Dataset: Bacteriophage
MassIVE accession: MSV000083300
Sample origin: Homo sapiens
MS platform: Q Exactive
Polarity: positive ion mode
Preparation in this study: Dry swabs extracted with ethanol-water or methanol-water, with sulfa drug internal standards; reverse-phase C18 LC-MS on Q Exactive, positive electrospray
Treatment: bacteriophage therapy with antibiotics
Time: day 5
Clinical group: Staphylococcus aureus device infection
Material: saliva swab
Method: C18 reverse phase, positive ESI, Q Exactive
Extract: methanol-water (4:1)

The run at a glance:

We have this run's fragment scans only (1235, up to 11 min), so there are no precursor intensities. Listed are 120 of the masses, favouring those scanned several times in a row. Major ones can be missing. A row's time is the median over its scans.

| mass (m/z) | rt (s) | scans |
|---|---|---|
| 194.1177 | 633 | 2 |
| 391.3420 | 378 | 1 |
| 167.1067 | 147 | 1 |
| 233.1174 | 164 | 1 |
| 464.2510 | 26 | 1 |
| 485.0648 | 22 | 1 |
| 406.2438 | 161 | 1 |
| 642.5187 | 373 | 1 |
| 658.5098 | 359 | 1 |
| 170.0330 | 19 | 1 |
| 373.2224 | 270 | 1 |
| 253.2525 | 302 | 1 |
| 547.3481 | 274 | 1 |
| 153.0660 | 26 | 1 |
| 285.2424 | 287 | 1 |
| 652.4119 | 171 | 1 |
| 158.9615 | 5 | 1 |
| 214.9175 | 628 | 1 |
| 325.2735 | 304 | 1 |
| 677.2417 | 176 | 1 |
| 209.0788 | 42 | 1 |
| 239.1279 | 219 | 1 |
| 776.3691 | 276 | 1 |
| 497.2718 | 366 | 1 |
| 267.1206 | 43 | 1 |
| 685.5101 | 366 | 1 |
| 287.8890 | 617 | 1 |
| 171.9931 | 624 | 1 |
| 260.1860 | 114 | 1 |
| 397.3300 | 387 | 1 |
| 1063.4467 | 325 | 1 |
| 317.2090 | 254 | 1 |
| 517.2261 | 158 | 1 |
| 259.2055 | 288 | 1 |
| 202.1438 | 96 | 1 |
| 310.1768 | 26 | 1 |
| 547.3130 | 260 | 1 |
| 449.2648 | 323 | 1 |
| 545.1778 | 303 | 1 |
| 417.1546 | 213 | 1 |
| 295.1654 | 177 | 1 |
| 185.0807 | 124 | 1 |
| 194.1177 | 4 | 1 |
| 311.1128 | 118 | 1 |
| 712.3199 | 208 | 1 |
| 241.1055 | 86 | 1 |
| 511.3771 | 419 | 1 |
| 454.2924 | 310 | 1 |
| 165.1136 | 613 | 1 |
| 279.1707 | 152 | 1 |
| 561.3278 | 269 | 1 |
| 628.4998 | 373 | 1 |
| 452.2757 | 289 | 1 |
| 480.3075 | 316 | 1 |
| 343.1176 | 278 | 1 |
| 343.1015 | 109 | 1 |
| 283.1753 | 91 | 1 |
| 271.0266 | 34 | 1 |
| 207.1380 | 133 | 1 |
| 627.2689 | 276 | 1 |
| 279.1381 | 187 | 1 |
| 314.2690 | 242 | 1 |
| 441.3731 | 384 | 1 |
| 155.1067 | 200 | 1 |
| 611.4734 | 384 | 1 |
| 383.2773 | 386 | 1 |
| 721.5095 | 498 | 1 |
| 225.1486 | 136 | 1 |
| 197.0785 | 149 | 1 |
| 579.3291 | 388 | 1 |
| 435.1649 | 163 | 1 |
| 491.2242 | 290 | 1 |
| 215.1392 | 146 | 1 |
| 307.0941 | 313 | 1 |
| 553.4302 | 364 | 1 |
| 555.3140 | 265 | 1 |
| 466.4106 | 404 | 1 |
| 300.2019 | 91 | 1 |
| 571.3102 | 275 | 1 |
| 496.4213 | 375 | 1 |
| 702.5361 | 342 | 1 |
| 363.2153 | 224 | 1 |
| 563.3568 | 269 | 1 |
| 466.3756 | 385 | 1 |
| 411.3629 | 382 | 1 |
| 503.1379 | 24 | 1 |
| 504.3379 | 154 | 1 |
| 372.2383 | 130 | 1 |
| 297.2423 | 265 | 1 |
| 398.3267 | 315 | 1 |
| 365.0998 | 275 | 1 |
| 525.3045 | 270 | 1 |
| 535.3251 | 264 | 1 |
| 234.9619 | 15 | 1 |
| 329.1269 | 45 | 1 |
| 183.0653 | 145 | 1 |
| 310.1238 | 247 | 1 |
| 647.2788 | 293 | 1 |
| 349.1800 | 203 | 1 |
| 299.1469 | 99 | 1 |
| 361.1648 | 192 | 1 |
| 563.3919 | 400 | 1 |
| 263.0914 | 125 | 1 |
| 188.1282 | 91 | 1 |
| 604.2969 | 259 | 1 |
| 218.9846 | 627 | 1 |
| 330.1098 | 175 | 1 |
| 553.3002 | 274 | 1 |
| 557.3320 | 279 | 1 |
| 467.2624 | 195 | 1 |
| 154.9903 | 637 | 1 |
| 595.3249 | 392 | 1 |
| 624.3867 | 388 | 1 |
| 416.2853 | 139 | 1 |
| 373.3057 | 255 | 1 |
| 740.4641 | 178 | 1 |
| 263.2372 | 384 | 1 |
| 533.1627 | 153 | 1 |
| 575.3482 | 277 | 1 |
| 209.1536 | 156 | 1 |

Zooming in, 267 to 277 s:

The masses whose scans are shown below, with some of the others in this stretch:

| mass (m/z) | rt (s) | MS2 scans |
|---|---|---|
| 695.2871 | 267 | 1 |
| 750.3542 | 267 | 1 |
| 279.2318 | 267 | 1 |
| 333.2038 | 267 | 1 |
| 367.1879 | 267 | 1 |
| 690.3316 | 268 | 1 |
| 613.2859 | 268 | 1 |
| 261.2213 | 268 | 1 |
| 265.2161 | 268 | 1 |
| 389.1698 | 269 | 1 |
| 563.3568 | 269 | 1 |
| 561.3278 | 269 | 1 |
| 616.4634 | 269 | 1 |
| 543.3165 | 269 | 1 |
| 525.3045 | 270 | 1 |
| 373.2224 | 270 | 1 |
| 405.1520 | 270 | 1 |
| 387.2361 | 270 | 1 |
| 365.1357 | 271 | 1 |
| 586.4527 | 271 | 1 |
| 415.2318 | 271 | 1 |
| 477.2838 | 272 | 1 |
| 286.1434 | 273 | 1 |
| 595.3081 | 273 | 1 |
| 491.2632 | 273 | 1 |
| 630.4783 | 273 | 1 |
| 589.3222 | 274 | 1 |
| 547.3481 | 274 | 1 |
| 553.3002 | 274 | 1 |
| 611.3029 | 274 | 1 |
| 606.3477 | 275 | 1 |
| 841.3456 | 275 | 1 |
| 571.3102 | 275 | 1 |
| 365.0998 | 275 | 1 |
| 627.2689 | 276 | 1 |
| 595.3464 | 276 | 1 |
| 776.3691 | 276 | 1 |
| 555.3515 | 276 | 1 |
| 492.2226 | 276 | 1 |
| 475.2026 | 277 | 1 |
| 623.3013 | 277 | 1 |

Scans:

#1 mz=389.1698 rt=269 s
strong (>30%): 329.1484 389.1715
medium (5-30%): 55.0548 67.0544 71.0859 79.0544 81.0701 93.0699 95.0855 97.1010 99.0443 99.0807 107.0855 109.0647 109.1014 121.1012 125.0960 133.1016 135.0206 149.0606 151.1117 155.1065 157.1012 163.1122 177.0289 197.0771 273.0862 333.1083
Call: Losses from the precursor: C4H8 to 333.1083, C2H4O2 to 329.1484. Likely formula C16H31O7P ([M+Na]+, ion C16H31NaO7P+). This scan alone may not settle the call. Confidence 0.84.

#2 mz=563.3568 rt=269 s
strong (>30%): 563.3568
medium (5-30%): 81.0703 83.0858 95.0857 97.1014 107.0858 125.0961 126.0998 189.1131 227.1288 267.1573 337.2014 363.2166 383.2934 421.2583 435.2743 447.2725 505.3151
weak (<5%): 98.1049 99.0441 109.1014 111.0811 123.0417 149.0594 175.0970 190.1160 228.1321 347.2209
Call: Losses from the precursor: C6H12O6 to 383.2934. Ion formula probably C30H52NaO8+. This scan alone may not settle the call. Confidence 0.59.
Possible structures for C30H52O8 [M+Na]+ (probability):
  CC(C)(O)C=CCC(C)(O)C1CCC(C)(C2CCC(C3(C)CCC(C(C)(O)CC=CC(C)(C)OO)O3)O2)O1 13%
  none of these 87%

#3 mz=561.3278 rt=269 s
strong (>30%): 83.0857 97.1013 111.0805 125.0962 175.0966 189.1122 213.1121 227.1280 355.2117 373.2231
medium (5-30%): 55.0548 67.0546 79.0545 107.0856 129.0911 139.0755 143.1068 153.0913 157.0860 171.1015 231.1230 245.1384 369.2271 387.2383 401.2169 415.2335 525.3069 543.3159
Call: Losses from the precursor: 2 H2O to 525.3069. Ion formula probably C28H49O11+.

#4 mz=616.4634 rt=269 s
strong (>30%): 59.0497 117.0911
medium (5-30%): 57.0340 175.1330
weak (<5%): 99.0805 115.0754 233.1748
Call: Likely PPG (10), CC(O)COC(C)COC(C)COC(C)COC(C)COC(C)COC(C)COC(C)COC(C)COC(C)CO (C30H62O11, [M+NH4]+). Confidence 0.81.
Possible structures for C30H62O11 [M+NH4]+ (probability):
  PPG (10), CC(O)COC(C)COC(C)COC(C)COC(C)COC(C)COC(C)COC(C)COC(C)COC(C)CO 81%
  CC(O)COC(C)COC(C)COC(C)COC(C)COCC(C)OCC(C)OCC(C)OCC(C)OCC(C)O 6%
  none of these 13%

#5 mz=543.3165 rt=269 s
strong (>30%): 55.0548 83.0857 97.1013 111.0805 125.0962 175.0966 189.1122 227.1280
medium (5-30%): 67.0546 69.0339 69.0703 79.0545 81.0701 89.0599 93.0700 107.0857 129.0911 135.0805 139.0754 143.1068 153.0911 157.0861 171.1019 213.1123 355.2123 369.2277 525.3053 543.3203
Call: Ion formula probably C28H47O10+. Confidence 0.88.

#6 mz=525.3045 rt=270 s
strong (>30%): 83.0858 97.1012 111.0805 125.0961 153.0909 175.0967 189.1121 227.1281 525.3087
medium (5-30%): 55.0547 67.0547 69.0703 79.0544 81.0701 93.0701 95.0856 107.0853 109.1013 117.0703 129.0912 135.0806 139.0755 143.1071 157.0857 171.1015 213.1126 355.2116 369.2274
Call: Ion formula probably C28H45O9+. This ion alone may not settle the call. Confidence 0.64.

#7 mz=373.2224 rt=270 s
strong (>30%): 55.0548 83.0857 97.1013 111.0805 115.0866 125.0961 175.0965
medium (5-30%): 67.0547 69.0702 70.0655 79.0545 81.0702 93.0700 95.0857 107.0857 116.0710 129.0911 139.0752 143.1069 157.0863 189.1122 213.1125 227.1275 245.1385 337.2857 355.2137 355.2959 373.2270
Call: By mass alone: 125.0961 C8H13O+, 115.0866 C5H11N2O+, 111.0805 C7H11O+, 97.1013 C7H13+, 83.0857 C6H11+. Formula: undetermined. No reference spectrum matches.

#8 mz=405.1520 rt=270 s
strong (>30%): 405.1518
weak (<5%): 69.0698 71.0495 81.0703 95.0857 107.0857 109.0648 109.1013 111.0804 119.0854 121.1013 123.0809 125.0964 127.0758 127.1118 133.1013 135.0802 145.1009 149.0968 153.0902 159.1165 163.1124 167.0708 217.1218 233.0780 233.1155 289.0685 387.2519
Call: Ion formula probably C19H26NaO8+. Confidence 0.70.

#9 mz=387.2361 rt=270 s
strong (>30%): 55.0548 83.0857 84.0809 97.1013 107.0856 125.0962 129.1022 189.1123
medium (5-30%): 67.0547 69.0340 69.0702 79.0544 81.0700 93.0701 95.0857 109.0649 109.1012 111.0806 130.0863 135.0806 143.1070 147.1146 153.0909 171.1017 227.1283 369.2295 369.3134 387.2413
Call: By mass alone: 129.1022 C6H13N2O+, 125.0962 C8H13O+, 97.1013 C7H13+, 84.0809 C5H10N+, 55.0548 C4H7+. Formula: undetermined. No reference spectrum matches.

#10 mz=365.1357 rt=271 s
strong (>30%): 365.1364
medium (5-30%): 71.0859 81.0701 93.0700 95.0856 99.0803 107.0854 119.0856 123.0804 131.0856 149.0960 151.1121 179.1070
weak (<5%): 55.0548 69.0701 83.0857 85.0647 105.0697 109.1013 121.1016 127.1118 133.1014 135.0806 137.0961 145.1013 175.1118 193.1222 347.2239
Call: Ion formula probably C20H22NaO5+. This scan alone may not settle the call. Confidence 0.64.

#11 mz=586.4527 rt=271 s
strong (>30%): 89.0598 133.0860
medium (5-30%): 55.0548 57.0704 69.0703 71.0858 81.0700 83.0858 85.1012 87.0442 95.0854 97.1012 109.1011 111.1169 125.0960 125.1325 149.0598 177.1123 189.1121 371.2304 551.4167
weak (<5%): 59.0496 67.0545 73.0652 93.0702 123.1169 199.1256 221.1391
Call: Likely formula C29H60O10 ([M+NH4]+, ion C29H64NO10+). Confidence 0.97.
Possible structures for C29H60O10 [M+NH4]+ (probability):
  CCCCCCCCCCCC(O)COCCOCCOCCOCCOCCOCCOCCOCCO (in silico) 11%
  CCCCCCCCCCCOCCOCCOCCOCCOCCOCCOCCOCCOCCO 5%
  none of these 84%

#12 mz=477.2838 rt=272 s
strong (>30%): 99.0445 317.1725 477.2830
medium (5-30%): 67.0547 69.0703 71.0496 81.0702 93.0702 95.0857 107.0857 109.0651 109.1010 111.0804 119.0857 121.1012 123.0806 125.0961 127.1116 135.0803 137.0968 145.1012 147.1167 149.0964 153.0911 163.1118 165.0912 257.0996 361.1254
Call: By mass alone: 145.1012 C11H13+, 125.0961 C8H13O+, 121.1012 C9H13+, 107.0857 C8H11+, 99.0445 C5H7O2+. Formula: undetermined. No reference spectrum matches.

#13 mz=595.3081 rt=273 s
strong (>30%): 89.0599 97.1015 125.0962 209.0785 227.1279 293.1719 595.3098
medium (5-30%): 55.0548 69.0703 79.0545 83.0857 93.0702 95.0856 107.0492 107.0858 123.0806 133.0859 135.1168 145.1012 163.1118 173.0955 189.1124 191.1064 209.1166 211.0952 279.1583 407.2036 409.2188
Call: By mass alone: 133.0859 C6H13O3+, 125.0962 C8H13O+, 97.1015 C7H13+, 89.0599 C4H9O2+, 83.0857 C6H11+. Tentative formulas, best first: C29H48NaO11+, score 0.11. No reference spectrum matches.

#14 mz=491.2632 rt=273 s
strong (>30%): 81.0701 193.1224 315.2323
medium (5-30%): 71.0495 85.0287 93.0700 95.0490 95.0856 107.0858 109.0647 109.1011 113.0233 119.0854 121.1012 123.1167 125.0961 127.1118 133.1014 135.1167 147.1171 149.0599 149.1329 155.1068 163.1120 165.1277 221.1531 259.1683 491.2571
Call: Losses from the precursor: C6H8O6 to 315.2323. By mass alone: 135.1167 C10H15+, 125.0961 C8H13O+, 109.1011 C8H13+, 93.0700 C7H9+, 81.0701 C6H9+. Tentative formulas, best first: C27H39O8+, score 0.52. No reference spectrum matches.

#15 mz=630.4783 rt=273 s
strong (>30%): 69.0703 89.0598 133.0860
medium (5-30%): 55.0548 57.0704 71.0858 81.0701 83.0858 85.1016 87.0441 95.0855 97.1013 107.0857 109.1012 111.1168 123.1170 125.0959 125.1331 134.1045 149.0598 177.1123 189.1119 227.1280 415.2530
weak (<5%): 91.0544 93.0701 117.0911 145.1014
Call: Likely formula C31H64O11 ([M+NH4]+, ion C31H68NO11+). Confidence 0.95.
Possible structures for C31H64O11 [M+NH4]+ (probability):
  CCCCCCCCCCCC(O)COCCOCCOCCOCCOCCOCCOCCOCCOCCO (in silico) 7%
  CCCCCCCCCCCOCCOCCOCCOCCOCCOCCOCCOCCOCCOCCO 3%
  none of these 90%

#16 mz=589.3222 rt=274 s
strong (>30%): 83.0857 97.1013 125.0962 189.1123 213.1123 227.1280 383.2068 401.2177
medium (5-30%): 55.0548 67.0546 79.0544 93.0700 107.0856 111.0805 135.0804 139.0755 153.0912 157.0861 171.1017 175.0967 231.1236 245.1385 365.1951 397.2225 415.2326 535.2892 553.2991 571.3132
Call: The ion is C29H49O12+. Confidence 1.00. Likely class: Glycerolipids.

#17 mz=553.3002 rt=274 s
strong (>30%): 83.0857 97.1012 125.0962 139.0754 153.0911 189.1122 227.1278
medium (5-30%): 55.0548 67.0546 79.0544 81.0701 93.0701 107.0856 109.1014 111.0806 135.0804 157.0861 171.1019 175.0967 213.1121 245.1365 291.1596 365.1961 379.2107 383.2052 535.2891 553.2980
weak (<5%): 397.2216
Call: Ion formula probably C29H45O10+. This ion alone may not settle the call. Confidence 0.74.

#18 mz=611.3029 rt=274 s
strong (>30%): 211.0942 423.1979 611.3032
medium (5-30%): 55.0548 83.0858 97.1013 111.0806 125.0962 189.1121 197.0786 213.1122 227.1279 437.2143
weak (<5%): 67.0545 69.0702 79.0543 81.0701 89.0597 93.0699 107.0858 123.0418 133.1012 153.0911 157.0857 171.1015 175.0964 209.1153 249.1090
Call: Ion formula probably C29H48NaO12+.

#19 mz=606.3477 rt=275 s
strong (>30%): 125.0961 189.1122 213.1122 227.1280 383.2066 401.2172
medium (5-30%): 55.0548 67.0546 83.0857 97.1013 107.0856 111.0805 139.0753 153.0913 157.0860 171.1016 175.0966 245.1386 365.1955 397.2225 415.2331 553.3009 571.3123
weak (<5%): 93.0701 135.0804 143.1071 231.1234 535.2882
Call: Losses from the precursor: H2O + NH3 to 571.3123. Ion formula probably C29H52NO12+.

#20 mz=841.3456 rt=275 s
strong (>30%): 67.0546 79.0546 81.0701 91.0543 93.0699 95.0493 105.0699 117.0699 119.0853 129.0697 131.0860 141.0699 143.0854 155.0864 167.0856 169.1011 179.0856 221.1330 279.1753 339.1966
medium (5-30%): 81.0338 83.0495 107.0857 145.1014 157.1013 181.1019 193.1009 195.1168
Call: By mass alone: 131.0860 C10H11+, 117.0699 C9H9+, 95.0493 C6H7O+, 93.0699 C7H9+, 91.0543 C7H7+. Formula: undetermined. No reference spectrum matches.

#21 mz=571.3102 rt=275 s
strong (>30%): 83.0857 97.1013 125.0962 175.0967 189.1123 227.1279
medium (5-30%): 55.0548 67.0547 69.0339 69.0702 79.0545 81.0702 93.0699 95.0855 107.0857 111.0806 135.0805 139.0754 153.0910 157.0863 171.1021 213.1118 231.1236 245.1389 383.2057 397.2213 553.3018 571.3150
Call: Likely formula C29H46O11 ([M+H]+, ion C29H47O11+). Confidence 0.76.

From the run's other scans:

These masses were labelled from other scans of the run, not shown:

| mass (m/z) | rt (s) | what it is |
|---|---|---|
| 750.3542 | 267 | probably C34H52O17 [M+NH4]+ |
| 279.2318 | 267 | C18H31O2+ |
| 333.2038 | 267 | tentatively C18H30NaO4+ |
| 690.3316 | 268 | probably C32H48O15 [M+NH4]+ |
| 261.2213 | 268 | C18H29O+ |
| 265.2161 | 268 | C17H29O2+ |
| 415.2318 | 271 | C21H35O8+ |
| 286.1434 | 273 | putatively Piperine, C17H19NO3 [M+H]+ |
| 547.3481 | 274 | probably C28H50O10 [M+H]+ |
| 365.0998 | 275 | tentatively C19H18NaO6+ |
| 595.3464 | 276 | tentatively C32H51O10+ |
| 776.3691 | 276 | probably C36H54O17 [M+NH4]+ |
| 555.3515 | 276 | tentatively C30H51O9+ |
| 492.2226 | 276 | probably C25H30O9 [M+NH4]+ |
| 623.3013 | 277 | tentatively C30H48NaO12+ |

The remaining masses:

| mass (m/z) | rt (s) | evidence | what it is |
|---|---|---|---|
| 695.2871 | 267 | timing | probably [M+Na]+ of the molecule that gives 690.3316 (C32H48O15) |
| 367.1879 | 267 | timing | probably [M+H]+ of the molecule that gives 389.1698 (C16H31O7P) |
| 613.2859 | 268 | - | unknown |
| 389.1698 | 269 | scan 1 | probably C16H31O7P [M+Na]+ |
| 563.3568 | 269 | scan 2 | tentatively C30H52NaO8+ |
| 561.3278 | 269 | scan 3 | tentatively C28H49O11+ |
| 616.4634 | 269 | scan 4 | likely PPG (10), C30H62O11 [M+NH4]+, usually a lab contaminant |
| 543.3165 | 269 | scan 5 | tentatively C28H47O10+ |
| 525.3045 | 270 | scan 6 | tentatively C28H45O9+ |
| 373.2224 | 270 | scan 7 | unknown |
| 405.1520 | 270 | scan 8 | tentatively C19H26NaO8+ |
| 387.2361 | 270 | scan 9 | unknown |
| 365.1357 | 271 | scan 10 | tentatively C20H22NaO5+ |
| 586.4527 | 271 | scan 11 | probably C29H60O10 [M+NH4]+ |
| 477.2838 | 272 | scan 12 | unknown |
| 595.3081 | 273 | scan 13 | unknown |
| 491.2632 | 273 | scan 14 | unknown |
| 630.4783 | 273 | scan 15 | probably C31H64O11 [M+NH4]+ |
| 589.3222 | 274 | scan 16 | C29H49O12+ |
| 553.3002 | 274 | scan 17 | tentatively C29H45O10+ |
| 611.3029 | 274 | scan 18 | tentatively C29H48NaO12+ |
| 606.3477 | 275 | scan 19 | tentatively C29H52NO12+ |
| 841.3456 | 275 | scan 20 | unknown |
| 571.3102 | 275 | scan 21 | probably C29H46O11 [M+H]+ |
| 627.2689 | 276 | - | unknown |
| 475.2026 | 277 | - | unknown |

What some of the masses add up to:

- At 268 s, 2 masses probably come from one molecule, C32H48O15: 690.3316 [M+NH4]+ and 695.2871 [M+Na]+.
- At 269 s, 2 masses probably come from one molecule, C16H31O7P: 389.1698 [M+Na]+ and 367.1879 [M+H]+.